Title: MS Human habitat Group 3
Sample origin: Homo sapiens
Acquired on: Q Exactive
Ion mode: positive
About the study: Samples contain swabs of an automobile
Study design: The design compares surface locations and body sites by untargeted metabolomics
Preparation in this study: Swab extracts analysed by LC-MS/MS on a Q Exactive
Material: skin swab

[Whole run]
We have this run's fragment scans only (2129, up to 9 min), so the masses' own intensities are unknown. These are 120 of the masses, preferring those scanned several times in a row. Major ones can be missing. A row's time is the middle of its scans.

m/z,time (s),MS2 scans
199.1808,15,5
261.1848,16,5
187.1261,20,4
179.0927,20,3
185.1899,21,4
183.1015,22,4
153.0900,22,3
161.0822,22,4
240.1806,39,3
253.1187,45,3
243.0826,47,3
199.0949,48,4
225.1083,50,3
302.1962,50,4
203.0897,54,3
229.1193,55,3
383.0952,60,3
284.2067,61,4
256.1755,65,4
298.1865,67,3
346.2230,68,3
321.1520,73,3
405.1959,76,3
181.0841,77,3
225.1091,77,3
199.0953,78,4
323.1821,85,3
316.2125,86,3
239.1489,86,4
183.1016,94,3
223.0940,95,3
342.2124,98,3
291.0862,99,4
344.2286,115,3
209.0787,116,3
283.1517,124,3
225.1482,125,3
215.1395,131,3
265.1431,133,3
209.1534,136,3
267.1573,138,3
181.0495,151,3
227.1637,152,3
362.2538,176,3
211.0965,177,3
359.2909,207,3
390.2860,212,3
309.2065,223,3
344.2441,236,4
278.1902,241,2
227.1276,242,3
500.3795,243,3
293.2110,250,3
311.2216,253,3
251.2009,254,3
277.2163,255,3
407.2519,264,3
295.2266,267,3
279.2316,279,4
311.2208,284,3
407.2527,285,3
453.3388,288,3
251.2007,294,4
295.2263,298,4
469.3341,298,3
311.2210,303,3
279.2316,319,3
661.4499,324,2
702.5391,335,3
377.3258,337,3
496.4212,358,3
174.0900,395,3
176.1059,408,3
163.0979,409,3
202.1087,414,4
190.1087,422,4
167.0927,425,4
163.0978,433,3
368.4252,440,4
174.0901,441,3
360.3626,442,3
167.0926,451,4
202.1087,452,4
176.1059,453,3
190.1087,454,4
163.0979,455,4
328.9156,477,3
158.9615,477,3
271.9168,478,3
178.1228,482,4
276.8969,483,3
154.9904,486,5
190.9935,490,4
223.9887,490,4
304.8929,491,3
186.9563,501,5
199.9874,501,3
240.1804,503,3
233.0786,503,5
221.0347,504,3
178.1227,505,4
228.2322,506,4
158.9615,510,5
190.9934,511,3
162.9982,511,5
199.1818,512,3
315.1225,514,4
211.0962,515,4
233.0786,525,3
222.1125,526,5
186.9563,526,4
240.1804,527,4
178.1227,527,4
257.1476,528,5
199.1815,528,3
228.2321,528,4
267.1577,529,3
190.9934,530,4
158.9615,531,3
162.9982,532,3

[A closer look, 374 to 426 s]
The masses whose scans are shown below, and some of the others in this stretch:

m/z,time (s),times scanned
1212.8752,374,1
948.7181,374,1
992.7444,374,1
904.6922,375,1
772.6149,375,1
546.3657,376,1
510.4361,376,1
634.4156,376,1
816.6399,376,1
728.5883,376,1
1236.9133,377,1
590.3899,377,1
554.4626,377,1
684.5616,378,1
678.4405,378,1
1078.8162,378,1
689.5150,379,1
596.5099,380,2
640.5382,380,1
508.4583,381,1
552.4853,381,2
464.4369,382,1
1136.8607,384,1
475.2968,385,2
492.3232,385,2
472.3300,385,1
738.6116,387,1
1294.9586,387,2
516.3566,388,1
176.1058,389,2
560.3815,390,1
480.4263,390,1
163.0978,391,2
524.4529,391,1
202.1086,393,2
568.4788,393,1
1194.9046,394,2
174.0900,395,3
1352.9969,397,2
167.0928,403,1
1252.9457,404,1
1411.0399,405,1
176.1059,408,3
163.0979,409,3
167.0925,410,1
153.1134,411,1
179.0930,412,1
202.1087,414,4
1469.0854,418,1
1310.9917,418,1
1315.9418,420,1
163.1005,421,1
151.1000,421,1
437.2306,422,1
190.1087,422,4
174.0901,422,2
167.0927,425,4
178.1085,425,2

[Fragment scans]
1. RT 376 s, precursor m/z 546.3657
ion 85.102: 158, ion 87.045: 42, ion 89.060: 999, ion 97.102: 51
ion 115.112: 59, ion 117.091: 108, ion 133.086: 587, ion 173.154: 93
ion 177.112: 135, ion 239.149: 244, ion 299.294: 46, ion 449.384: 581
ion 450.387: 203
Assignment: Likely formula C25H52O9S ([M+NH4]+, ion C25H56NO9S+). (p = 0.92). Class: Organic sulfuric acids and derivatives.
Annotated peaks: 449.384: C25H53O6+; 299.294: C19H39O2+; 239.149: C10H23O6+; 177.112: C8H17O4+; 173.154: C10H21O2+; 117.091: C6H13O2+; 115.112: C7H15O+; 97.102: C7H13+; 89.060: C4H9O2+; 87.045: C4H7O2+; 85.102: C6H13+
Chance of each structure for C25H52O9S [M+NH4]+: CCCCCCCCCCCCCCCOCCOCCOCCOCCOCCOS(=O)(=O)O (0.47); none of these (0.53)

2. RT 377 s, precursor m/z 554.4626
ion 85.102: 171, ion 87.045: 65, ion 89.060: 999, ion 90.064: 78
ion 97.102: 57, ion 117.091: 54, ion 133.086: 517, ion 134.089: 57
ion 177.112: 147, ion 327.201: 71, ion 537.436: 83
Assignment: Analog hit: Polidocanol | CCCCCCCCCCCCOCCOCCOCCOCCOCCOCCOCCOCCOCCO | [M+NH4]+ | delta -46.0055 | -CH2O2. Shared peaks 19, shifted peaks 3. So [M+NH4]+ of C29H60O8. Treat the relationship as a lead only.
Annotated peaks: 537.436: C29H61O8+; 327.201: C14H31O8+; 117.091: C6H13O2+; 97.102: C7H13+; 87.045: C4H7O2+; 85.102: C6H13+

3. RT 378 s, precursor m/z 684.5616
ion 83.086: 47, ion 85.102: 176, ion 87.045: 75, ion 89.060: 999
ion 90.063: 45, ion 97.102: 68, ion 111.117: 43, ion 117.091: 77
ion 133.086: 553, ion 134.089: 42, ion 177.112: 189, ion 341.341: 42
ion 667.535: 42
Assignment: [M+NH4]+ of C36H74O10; a weak lead is CCCCCCCCCCCCCCCCCCOCCOCCOCCOCCOCCOCCOCCOCCOCCO or something close to it. (p = 0.54). Class: Organooxygen compounds.
Annotated peaks: 667.535: C36H75O10+; 341.341: C22H45O2+; 117.091: C6H13O2+; 111.117: C8H15+; 97.102: C7H13+; 87.045: C4H7O2+; 85.102: C6H13+; 83.086: C6H11+

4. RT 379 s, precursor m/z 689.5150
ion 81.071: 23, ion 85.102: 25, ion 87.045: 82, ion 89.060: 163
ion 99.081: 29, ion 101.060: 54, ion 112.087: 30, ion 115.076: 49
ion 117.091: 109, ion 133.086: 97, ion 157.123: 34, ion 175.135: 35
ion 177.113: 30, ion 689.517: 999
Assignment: Comes out with scan 3, and together they fit one molecule, C36H74O10, as [M+NH4]+ there and [M+Na]+ here. That would make the ion C36H74NaO10+.
Annotated peaks: 689.517: C36H74NaO10+ precursor; 157.123: C9H17O2+; 117.091: C6H13O2+; 115.076: C6H11O2+; 101.060: C5H9O2+; 99.081: C6H11O+; 87.045: C4H7O2+; 85.102: C6H13+

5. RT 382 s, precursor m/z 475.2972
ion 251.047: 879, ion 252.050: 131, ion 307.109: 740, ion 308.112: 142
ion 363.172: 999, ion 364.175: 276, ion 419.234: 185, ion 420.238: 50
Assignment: Likely formula C28H43O4P ([M+H]+, ion C28H44O4P+). (p = 0.90). Class: Organic phosphoric acids and derivatives.
Annotated peaks: 419.234: C24H36O4P+; 363.172: C20H28O4P+; 307.109: C16H20O4P+; 251.047: C12H12O4P+

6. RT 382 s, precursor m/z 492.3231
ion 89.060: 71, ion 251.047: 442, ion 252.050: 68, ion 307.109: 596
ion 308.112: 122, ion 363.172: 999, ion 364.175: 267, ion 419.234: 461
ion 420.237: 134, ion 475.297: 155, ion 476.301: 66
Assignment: Appears at about the same time as scan 5, and together they fit one molecule, C28H43O4P, as [M+H]+ there and [M+NH4]+ here. Tentatively bis(2,4-ditert-butylphenyl) hydrogen phosphate, CC(C)(C)c1ccc(OP(=O)(O)Oc2ccc(C(C)(C)C)cc2C(C)(C)C)c(C(C)(C)C)c1 (C28H43O4P, [M+NH4]+). (p = 0.63). Class: Organic phosphoric acids and derivatives.
Annotated peaks: 475.297: C28H44O4P+; 419.234: C24H36O4P+; 363.172: C20H28O4P+; 307.109: C16H20O4P+; 251.047: C12H12O4P+
Chance of each structure for C28H43O4P [M+NH4]+: bis(2,4-ditert-butylphenyl) hydrogen phosphate, CC(C)(C)c1ccc(OP(=O)(O)Oc2ccc(C(C)(C)C)cc2C(C)(C)C)c(C(C)(C)C)c1 (0.63); bis(2,6-ditert-butylphenyl) hydrogen phosphate, CC(C)(C)c1cccc(C(C)(C)C)c1OP(=O)(O)Oc1c(C(C)(C)C)cccc1C(C)(C)C (0.04); bis(3,5-ditert-butylphenyl) hydrogen phosphate, CC(C)(C)c1cc(OP(=O)(O)Oc2cc(C(C)(C)C)cc(C(C)(C)C)c2)cc(C(C)(C)C)c1 (0.03); none of these (0.30)

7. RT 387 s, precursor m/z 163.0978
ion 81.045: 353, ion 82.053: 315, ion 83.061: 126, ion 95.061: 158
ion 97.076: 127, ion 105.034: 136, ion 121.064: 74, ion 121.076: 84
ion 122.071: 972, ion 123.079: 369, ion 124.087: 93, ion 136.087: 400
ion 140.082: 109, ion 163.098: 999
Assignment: The ion is C8H11N4+. (p = 1.00).
Annotated peaks: 163.098: C8H11N4+ precursor; 136.087: C7H10N3+; 124.087: C6H10N3+; 122.071: C6H8N3+; 121.076: C7H9N2+; 97.076: C5H9N2+; 95.061: C5H7N2+; 83.061: C4H7N2+; 81.045: C4H5N2+

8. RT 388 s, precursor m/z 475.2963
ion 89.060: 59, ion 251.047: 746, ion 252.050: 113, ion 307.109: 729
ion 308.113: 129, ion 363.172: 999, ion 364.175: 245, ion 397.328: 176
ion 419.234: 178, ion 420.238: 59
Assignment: Appears at about the same time as scan 6, and together they fit one molecule, C28H43O4P, as [M+NH4]+ there and [M+H]+ here. So this ion is probably C28H44O4P+.
Annotated peaks: 419.234: C24H36O4P+; 363.172: C20H28O4P+; 307.109: C16H20O4P+; 251.047: C12H12O4P+

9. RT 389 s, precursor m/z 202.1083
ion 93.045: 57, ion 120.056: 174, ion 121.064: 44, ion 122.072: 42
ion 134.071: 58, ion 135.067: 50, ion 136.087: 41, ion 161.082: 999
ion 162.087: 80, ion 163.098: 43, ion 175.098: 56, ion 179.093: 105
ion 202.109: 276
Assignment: The ion is C10H12N5+. (p = 0.99).
Annotated peaks: 202.109: C10H12N5+ precursor; 175.098: C9H11N4+; 163.098: C8H11N4+; 161.082: C8H9N4+; 136.087: C7H10N3+; 135.067: C6H7N4+; 134.071: C7H8N3+; 122.072: C6H8N3+; 120.056: C6H6N3+; 93.045: C5H5N2+

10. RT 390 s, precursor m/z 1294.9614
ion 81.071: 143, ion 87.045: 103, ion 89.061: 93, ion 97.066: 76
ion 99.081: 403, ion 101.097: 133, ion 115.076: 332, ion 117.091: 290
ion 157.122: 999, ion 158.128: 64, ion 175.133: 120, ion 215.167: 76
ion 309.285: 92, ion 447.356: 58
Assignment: Low-mass fragments fit 117.091 C6H13O2+, 115.076 C6H11O2+, 101.097 C6H13O+, 99.081 C6H11O+, 81.071 C6H9+.

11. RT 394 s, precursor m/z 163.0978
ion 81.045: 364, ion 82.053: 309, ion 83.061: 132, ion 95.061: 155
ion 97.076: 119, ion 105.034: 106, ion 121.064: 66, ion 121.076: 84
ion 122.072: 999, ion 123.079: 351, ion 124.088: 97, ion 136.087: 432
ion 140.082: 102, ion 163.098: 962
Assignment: The ion is C8H11N4+. (p = 1.00).
Annotated peaks: 163.098: C8H11N4+ precursor; 136.087: C7H10N3+; 124.088: C6H10N3+; 122.072: C6H8N3+; 121.076: C7H9N2+; 97.076: C5H9N2+; 95.061: C5H7N2+; 83.061: C4H7N2+; 81.045: C4H5N2+

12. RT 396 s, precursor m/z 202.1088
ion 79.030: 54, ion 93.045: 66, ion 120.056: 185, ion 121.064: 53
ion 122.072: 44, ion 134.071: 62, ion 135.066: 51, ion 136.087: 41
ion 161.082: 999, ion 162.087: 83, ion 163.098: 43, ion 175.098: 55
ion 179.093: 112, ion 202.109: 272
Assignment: The ion is C10H12N5+. (p = 0.99).
Annotated peaks: 202.109: C10H12N5+ precursor; 175.098: C9H11N4+; 163.098: C8H11N4+; 161.082: C8H9N4+; 136.087: C7H10N3+; 135.066: C6H7N4+; 134.071: C7H8N3+; 122.072: C6H8N3+; 120.056: C6H6N3+; 93.045: C5H5N2+; 79.030: C4H3N2+

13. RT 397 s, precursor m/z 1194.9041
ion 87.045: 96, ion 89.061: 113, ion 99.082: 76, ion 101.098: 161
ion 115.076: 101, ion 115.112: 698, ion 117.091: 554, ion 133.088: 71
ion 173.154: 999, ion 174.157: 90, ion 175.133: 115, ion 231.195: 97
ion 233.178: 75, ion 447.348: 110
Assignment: Low-mass fragments fit 117.091 C6H13O2+, 115.112 C7H15O+, 115.076 C6H11O2+.

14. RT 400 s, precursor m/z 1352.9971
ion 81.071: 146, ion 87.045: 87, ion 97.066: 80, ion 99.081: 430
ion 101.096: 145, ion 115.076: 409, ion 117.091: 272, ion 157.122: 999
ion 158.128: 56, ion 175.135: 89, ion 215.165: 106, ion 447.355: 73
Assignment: Low-mass fragments fit 117.091 C6H13O2+, 115.076 C6H11O2+, 101.096 C6H13O+, 99.081 C6H11O+, 81.071 C6H9+.

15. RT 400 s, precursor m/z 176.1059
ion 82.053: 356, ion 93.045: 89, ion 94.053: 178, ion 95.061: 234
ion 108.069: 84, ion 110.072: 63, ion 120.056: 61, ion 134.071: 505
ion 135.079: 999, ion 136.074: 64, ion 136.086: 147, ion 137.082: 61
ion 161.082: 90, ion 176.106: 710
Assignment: Low-mass fragments fit 134.071 C7H8N3+, 120.056 C6H6N3+.

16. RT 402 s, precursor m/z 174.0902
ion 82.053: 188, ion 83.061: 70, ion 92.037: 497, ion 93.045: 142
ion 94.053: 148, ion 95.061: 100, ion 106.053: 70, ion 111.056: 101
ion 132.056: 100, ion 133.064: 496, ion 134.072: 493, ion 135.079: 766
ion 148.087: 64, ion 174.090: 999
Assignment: Low-mass fragments fit 134.072 C7H8N3+, 132.056 C7H6N3+.

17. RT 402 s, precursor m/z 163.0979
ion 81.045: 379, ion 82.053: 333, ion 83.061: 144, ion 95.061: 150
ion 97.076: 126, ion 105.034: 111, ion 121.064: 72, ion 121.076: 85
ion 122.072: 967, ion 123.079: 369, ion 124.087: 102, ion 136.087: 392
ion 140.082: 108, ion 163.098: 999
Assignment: The ion is C8H11N4+. (p = 1.00).
Annotated peaks: 163.098: C8H11N4+ precursor; 136.087: C7H10N3+; 124.087: C6H10N3+; 122.072: C6H8N3+; 121.076: C7H9N2+; 97.076: C5H9N2+; 95.061: C5H7N2+; 83.061: C4H7N2+; 81.045: C4H5N2+

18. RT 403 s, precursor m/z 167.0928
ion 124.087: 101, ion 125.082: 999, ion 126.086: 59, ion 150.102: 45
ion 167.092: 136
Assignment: The ion is C7H11N4O+. (p = 0.98). Class: Organonitrogen compounds.
Annotated peaks: 167.092: C7H11N4O+ precursor; 125.082: C5H9N4+; 124.087: C6H10N3+

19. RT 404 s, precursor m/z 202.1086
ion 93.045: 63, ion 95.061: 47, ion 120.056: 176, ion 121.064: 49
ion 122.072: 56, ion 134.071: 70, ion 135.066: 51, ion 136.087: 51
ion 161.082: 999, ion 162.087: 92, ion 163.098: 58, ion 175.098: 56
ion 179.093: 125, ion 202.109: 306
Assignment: The ion is C10H12N5+. (p = 0.99).
Annotated peaks: 202.109: C10H12N5+ precursor; 175.098: C9H11N4+; 163.098: C8H11N4+; 161.082: C8H9N4+; 136.087: C7H10N3+; 135.066: C6H7N4+; 134.071: C7H8N3+; 122.072: C6H8N3+; 120.056: C6H6N3+; 95.061: C5H7N2+; 93.045: C5H5N2+

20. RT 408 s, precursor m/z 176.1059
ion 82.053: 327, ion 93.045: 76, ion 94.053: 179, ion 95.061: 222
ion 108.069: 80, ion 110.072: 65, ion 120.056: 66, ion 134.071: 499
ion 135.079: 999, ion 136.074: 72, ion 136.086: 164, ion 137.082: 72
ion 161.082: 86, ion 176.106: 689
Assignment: Low-mass fragments fit 134.071 C7H8N3+, 120.056 C6H6N3+.

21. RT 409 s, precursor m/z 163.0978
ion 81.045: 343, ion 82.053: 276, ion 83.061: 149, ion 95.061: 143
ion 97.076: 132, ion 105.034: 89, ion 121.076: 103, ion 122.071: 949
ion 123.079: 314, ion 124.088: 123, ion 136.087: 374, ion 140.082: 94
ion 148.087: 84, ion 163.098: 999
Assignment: The ion is C8H11N4+. (p = 1.00).
Annotated peaks: 163.098: C8H11N4+ precursor; 136.087: C7H10N3+; 124.088: C6H10N3+; 122.071: C6H8N3+; 121.076: C7H9N2+; 97.076: C5H9N2+; 95.061: C5H7N2+; 83.061: C4H7N2+; 81.045: C4H5N2+

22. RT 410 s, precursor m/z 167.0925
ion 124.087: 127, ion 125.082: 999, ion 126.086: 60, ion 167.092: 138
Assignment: The ion is C7H11N4O+. (p = 0.98). Class: Organonitrogen compounds.
Annotated peaks: 167.092: C7H11N4O+ precursor; 125.082: C5H9N4+; 124.087: C6H10N3+

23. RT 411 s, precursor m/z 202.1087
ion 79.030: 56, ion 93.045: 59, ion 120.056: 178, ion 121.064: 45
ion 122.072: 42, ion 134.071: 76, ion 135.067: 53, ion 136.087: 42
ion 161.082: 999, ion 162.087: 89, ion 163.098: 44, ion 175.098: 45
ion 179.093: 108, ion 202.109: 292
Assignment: The ion is C10H12N5+. (p = 0.99).
Annotated peaks: 202.109: C10H12N5+ precursor; 175.098: C9H11N4+; 163.098: C8H11N4+; 161.082: C8H9N4+; 136.087: C7H10N3+; 135.067: C6H7N4+; 134.071: C7H8N3+; 122.072: C6H8N3+; 120.056: C6H6N3+; 93.045: C5H5N2+; 79.030: C4H3N2+

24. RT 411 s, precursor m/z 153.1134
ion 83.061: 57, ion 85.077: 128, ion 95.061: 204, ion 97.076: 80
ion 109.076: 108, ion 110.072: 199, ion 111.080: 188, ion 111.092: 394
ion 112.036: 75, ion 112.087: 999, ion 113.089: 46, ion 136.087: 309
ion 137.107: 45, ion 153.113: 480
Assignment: The ion is C7H13N4+. (p = 1.00).
Annotated peaks: 153.113: C7H13N4+ precursor; 136.087: C7H10N3+; 112.087: C5H10N3+; 111.092: C6H11N2+; 110.072: C5H8N3+; 109.076: C6H9N2+; 97.076: C5H9N2+; 95.061: C5H7N2+; 85.077: C4H9N2+; 83.061: C4H7N2+

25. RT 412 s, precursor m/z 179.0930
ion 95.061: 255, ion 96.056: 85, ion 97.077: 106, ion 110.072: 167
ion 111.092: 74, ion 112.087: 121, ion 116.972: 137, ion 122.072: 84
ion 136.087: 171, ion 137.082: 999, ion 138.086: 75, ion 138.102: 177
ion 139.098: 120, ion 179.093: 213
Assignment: Likely formula C8H10N4O ([M+H]+, ion C8H11N4O+). (p = 0.83).
Annotated peaks: 179.093: C8H11N4O+ precursor; 137.082: C6H9N4+; 136.087: C7H10N3+; 122.072: C6H8N3+; 112.087: C5H10N3+; 111.092: C6H11N2+; 110.072: C5H8N3+; 97.077: C5H9N2+; 96.056: C4H6N3+; 95.061: C5H7N2+

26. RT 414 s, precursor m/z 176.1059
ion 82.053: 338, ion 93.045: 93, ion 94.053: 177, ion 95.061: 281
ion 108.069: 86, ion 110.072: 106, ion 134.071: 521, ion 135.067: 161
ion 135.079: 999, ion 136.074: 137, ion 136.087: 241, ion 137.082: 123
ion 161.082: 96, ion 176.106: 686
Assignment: Tentative composition C11H14NO+. The call may need more than this one scan.

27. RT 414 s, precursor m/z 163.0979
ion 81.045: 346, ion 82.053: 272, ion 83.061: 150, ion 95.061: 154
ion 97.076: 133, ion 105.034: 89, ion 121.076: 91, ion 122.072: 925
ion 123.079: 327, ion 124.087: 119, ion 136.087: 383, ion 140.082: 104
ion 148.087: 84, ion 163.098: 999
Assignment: The ion is C8H11N4+. (p = 1.00).
Annotated peaks: 163.098: C8H11N4+ precursor; 136.087: C7H10N3+; 124.087: C6H10N3+; 122.072: C6H8N3+; 121.076: C7H9N2+; 97.076: C5H9N2+; 95.061: C5H7N2+; 83.061: C4H7N2+; 81.045: C4H5N2+

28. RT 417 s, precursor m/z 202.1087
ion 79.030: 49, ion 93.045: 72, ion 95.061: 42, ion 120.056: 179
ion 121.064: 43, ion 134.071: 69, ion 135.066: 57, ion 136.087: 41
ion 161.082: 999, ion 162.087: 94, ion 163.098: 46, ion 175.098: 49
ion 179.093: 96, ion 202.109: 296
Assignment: The ion is C10H12N5+. (p = 0.99).
Annotated peaks: 202.109: C10H12N5+ precursor; 175.098: C9H11N4+; 163.098: C8H11N4+; 161.082: C8H9N4+; 136.087: C7H10N3+; 135.066: C6H7N4+; 134.071: C7H8N3+; 120.056: C6H6N3+; 95.061: C5H7N2+; 93.045: C5H5N2+; 79.030: C4H3N2+

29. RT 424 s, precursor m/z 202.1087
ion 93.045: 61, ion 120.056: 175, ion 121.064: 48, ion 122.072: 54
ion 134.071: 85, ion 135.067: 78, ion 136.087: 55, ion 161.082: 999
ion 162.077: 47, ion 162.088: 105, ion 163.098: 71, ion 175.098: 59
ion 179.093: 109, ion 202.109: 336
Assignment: The ion is C10H12N5+. (p = 0.99).
Annotated peaks: 202.109: C10H12N5+ precursor; 175.098: C9H11N4+; 163.098: C8H11N4+; 162.077: C7H8N5+; 161.082: C8H9N4+; 136.087: C7H10N3+; 135.067: C6H7N4+; 134.071: C7H8N3+; 122.072: C6H8N3+; 120.056: C6H6N3+; 93.045: C5H5N2+

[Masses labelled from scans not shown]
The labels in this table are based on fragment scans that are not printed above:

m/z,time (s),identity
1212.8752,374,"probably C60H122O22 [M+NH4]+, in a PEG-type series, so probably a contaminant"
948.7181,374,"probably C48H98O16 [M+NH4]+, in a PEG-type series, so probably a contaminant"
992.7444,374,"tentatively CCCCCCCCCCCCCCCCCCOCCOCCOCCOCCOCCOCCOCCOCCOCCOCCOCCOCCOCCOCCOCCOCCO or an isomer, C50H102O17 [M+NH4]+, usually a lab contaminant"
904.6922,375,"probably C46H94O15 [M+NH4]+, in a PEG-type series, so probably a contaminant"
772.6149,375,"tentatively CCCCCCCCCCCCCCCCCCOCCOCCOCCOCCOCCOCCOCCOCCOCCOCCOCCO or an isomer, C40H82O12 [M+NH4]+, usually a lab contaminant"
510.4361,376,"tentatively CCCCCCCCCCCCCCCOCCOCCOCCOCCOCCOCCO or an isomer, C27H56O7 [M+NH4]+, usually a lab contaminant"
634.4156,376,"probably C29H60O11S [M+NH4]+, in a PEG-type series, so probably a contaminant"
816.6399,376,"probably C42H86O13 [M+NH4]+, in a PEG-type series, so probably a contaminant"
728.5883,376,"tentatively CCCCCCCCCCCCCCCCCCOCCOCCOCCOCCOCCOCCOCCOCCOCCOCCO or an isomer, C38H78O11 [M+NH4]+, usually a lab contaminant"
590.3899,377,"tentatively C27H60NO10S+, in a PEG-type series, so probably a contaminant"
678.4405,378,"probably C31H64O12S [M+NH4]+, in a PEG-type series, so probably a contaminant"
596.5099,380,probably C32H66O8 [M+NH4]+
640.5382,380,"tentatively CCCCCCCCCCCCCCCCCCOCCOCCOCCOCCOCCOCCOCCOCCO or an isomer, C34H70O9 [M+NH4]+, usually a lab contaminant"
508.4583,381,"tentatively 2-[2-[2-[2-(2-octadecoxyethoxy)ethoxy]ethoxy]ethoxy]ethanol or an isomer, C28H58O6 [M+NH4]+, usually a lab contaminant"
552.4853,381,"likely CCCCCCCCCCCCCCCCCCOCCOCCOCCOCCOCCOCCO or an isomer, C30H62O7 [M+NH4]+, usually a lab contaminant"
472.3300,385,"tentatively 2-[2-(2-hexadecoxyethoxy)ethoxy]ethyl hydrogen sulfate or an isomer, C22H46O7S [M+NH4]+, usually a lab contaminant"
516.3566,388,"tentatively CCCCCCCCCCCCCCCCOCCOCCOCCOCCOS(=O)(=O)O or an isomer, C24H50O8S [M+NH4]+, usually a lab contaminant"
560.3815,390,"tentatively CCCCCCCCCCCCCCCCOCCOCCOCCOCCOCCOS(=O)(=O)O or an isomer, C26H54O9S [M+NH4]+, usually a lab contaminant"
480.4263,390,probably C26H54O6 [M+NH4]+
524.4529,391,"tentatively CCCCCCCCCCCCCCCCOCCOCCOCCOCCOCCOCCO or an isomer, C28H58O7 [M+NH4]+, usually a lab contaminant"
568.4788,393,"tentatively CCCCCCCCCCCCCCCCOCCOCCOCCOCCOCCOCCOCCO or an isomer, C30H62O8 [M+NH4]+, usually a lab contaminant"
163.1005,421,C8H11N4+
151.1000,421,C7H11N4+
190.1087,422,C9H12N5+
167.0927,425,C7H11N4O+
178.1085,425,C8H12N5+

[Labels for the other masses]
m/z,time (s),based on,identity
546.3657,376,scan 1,"probably C25H52O9S [M+NH4]+, in a PEG-type series, so probably a contaminant"
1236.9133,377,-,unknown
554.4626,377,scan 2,probably C29H60O8 [M+NH4]+
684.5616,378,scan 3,"tentatively CCCCCCCCCCCCCCCCCCOCCOCCOCCOCCOCCOCCOCCOCCOCCO or an isomer, C36H74O10 [M+NH4]+, usually a lab contaminant"
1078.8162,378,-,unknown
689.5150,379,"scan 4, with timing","probably [M+Na]+ of the molecule that gives 684.5616 (C36H74O10), usually a lab contaminant"
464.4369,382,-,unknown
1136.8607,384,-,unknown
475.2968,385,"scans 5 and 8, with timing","probably [M+H]+ of the molecule that gives 492.3232 (C28H43O4P), usually a lab contaminant"
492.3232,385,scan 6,"tentatively bis(2,4-ditert-butylphenyl) hydrogen phosphate, C28H43O4P [M+NH4]+, usually a lab contaminant"
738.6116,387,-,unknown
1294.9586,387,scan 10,unknown
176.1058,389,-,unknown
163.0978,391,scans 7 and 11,C8H11N4+
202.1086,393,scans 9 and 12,C10H12N5+
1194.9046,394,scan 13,unknown
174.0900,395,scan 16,unknown
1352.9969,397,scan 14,unknown
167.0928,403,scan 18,C7H11N4O+
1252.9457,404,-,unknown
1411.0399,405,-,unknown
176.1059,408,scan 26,tentatively C11H14NO+
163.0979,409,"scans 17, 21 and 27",C8H11N4+
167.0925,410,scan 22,C7H11N4O+
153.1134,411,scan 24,C7H13N4+
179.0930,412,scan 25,probably C8H10N4O [M+H]+
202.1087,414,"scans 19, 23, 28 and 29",C10H12N5+
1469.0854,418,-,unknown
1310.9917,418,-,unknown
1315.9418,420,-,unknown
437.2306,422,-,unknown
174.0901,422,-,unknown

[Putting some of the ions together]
- At 378 s, 2 masses probably come from one molecule, tentatively CCCCCCCCCCCCCCCCCCOCCOCCOCCOCCOCCOCCOCCOCCOCCO or an isomer (C36H74O10), usually a lab contaminant: 684.5616 [M+NH4]+ and 689.5150 [M+Na]+.
- At 385 s, 2 masses probably come from one molecule, tentatively bis(2,4-ditert-butylphenyl) hydrogen phosphate (C28H43O4P), usually a lab contaminant: 492.3232 [M+NH4]+ and 475.2968 [M+H]+.